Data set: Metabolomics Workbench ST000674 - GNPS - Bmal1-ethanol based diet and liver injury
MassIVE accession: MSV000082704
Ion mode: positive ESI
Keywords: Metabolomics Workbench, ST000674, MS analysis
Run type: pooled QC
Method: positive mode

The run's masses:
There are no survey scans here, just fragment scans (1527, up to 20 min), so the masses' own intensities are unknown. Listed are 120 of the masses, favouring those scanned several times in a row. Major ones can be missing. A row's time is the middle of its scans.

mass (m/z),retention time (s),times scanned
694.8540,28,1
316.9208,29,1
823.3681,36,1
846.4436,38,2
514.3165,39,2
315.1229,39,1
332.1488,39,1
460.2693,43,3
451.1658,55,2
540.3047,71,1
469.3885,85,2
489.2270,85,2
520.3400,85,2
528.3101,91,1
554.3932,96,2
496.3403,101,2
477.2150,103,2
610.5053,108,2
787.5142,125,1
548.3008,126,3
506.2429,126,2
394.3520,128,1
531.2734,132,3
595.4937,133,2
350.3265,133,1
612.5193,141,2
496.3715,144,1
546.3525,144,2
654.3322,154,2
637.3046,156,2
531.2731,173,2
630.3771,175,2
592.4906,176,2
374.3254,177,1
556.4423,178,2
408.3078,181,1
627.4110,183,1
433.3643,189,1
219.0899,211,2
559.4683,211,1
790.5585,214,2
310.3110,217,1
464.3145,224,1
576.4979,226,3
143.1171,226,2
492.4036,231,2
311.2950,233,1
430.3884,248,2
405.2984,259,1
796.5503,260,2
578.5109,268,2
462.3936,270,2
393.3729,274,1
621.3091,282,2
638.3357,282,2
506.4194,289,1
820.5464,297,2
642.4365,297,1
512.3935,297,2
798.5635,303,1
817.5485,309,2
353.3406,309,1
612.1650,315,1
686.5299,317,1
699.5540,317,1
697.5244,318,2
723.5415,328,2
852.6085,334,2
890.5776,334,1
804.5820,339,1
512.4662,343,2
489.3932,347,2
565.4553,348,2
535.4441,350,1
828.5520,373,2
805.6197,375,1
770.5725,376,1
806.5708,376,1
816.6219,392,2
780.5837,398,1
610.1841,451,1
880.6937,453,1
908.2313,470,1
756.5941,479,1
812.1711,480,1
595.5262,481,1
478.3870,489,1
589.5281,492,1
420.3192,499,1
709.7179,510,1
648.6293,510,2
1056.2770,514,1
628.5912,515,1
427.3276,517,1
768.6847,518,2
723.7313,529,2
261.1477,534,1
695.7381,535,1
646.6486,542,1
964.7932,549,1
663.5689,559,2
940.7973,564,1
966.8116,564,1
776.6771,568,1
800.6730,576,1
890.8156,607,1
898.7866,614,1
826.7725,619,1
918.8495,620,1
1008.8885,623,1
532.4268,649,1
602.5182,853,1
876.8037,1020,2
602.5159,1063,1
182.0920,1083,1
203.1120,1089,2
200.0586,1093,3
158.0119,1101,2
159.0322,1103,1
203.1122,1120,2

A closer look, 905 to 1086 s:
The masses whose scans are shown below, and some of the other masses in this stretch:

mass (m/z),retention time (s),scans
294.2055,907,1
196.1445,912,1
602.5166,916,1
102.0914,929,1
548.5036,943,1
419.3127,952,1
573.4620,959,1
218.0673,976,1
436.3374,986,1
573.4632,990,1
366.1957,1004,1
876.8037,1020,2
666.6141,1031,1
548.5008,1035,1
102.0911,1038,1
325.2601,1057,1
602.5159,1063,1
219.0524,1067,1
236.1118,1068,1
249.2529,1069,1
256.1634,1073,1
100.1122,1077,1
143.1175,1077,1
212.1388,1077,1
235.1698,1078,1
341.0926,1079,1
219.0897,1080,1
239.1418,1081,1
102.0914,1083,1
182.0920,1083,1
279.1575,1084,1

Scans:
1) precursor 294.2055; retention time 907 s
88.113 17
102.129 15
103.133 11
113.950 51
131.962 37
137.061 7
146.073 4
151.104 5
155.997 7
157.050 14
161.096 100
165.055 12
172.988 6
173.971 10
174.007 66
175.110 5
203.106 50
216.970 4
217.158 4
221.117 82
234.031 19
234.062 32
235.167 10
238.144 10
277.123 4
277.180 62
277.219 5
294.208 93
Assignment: Mass differences fit NH3 to 277.180. Low-mass fragments fit 137.061 C8H9O2+. No formula scored well. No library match.

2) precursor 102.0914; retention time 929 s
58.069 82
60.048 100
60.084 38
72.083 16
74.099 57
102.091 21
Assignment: Ion formula probably C5H12NO+.

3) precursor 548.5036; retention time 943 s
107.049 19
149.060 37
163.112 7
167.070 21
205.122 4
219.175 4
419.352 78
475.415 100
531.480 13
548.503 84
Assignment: Likely Irganox 1076, CCCCCCCCCCCCCCCCCCOC(=O)CCc1cc(C(C)(C)C)c(O)c(C(C)(C)C)c1 or a close isomer (C35H62O3, [M+NH4]+). (p = 0.87). Class: Fatty Acyls.
Fragment ions: 548.503 = precursor | 531.480 = C35H63O3+ (NH3 lost) | 475.415 = C31H55O3+ (C4H11N lost) | 419.352 = C27H47O3+ (C8H19N lost) | 219.175 = C15H23O+ | 205.122 = C13H17O2+ | 167.070 = C9H11O3+ | 163.112 = C11H15O+ | 149.060 = C9H9O2+ | 107.049 = C7H7O+
Structure candidates for C35H62O3 [M+NH4]+, most likely first: 0.39 Irganox 1076, CCCCCCCCCCCCCCCCCCOC(=O)CCc1cc(C(C)(C)C)c(O)c(C(C)(C)C)c1 | 0.03 octadecyl 3-(2,3-ditert-butyl-4-hydroxyphenyl)propanoate, CCCCCCCCCCCCCCCCCCOC(=O)CCc1ccc(O)c(C(C)(C)C)c1C(C)(C)C | 0.58 not listed

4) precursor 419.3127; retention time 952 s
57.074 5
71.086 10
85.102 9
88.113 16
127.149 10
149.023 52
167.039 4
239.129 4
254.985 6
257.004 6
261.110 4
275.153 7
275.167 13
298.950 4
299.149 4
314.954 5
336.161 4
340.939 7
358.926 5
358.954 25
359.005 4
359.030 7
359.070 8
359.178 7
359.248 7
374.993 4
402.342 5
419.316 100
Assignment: Ion formula C26H43O4+; adduct and structure open. This scan alone may not settle the call.

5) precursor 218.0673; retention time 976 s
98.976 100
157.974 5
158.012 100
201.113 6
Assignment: Reads as calcium adduct ion (CaC5H17NO4Na+). (p = 0.55)

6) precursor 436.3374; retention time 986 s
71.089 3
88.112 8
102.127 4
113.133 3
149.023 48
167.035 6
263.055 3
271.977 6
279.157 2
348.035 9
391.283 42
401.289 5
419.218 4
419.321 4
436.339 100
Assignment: Low-mass fragments fit 113.133 C8H17+, 88.112 C5H14N+. No formula scored well. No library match.

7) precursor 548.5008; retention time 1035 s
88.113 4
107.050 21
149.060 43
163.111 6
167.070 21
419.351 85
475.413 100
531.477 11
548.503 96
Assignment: Likely Irganox 1076, CCCCCCCCCCCCCCCCCCOC(=O)CCc1cc(C(C)(C)C)c(O)c(C(C)(C)C)c1 or a close isomer (C35H62O3, [M+NH4]+). (p = 0.87). Class: Fatty Acyls.
Fragment ions: 548.503 = precursor | 531.477 = C35H63O3+ (NH3 lost) | 475.413 = C31H55O3+ (C4H11N lost) | 419.351 = C27H47O3+ (C8H19N lost) | 167.070 = C9H11O3+ | 163.111 = C11H15O+ | 149.060 = C9H9O2+ | 107.050 = C7H7O+
Structure candidates for C35H62O3 [M+NH4]+, most likely first: 0.39 Irganox 1076, CCCCCCCCCCCCCCCCCCOC(=O)CCc1cc(C(C)(C)C)c(O)c(C(C)(C)C)c1 | 0.03 octadecyl 3-(2,3-ditert-butyl-4-hydroxyphenyl)propanoate, CCCCCCCCCCCCCCCCCCOC(=O)CCc1ccc(O)c(C(C)(C)C)c1C(C)(C)C | 0.58 not listed

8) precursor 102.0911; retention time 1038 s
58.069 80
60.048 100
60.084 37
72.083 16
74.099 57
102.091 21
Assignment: Ion formula probably C5H12NO+.

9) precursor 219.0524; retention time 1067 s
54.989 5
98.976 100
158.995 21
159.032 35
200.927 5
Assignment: Likely metal adduct ion. (p = 0.60)

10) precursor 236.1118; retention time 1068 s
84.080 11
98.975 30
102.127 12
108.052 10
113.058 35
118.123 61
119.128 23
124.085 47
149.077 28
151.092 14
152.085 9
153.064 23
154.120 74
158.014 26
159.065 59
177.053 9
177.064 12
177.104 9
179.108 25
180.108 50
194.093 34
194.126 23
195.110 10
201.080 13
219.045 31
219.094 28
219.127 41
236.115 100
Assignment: Ion formula probably C9H18NO6+. This spectrum alone may not be enough to confirm it.

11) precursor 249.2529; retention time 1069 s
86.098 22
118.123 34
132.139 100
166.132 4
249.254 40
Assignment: Low-mass fragments fit 132.139 C7H18NO+, 118.123 C6H16NO+. No formula scored well. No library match.

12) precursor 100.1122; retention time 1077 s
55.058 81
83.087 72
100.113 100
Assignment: Ion formula C6H14N+; adduct and structure open.

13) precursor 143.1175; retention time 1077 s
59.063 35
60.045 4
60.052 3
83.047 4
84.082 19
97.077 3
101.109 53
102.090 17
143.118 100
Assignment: Ion formula probably C7H15N2O+. This ion alone may not settle the call.

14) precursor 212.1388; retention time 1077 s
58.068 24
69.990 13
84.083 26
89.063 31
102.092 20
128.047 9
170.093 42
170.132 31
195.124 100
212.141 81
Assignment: Mass differences fit C3H6 to 170.093. Low-mass fragments fit 102.092 C5H12NO+. No formula scored well. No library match.

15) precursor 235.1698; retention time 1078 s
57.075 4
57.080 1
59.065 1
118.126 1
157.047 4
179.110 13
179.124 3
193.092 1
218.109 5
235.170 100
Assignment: Ion formula C15H23O2+; adduct and structure open. This scan alone may not settle the call.

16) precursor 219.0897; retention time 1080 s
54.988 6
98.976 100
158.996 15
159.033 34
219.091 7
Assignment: Likely metal adduct ion. (p = 0.71)

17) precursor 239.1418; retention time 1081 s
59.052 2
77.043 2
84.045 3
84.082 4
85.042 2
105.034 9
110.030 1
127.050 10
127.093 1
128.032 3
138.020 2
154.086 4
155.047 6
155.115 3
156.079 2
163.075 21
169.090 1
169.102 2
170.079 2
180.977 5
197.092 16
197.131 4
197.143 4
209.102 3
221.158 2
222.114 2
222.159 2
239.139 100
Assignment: Mass differences fit C2H2O to 197.131. Low-mass fragments fit 169.102 C13H13+, 84.045 C4H6NO+. No formula scored well. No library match.

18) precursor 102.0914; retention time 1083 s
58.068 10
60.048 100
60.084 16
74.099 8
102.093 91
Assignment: Ion formula probably C5H12NO+.

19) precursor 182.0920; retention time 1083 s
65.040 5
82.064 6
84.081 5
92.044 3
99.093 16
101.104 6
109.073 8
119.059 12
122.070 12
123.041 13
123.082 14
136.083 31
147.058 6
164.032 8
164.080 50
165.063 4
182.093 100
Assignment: Ion formula probably C8H12N3O2+. This spectrum alone may not be enough to confirm it.

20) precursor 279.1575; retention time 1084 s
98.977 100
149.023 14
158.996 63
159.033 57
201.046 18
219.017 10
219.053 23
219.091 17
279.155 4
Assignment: Reads as calcium adduct ion (CaC10H27N2O4+). (p = 0.73)

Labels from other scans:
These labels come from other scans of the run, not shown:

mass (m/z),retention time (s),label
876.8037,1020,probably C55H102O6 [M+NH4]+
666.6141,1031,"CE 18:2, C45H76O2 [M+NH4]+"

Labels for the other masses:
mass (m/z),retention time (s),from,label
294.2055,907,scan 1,unknown
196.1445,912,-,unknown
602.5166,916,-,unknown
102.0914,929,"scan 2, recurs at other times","tentatively C5H12NO+ (perhaps background, or a peak's tail)"
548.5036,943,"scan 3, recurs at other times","likely Irganox 1076 or an isomer, C35H62O3 [M+NH4]+, usually a lab contaminant (perhaps background, or a peak's tail)"
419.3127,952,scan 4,probably C26H43O4+
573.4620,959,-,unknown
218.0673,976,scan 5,probably a calcium adduct ion
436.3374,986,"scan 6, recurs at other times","unknown (perhaps background, or a peak's tail)"
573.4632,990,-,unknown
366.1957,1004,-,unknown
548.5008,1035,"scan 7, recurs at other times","likely Irganox 1076 or an isomer, C35H62O3 [M+NH4]+, usually a lab contaminant (perhaps background, or a peak's tail)"
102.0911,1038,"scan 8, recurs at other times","tentatively C5H12NO+ (perhaps background, or a peak's tail)"
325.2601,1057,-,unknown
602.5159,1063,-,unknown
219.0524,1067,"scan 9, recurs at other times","probably a metal adduct ion (perhaps background, or a peak's tail)"
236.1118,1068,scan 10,tentatively C9H18NO6+
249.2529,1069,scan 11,unknown
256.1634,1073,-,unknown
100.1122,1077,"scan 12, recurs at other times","probably C6H14N+ (perhaps background, or a peak's tail)"
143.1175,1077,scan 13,tentatively C7H15N2O+
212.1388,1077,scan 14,unknown
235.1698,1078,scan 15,probably C15H23O2+
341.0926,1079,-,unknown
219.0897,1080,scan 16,probably a metal adduct ion
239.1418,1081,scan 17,unknown
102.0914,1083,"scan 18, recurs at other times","tentatively C5H12NO+ (perhaps background, or a peak's tail)"
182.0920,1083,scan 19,tentatively C8H12N3O2+
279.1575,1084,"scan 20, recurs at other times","probably a calcium adduct ion (perhaps background, or a peak's tail)"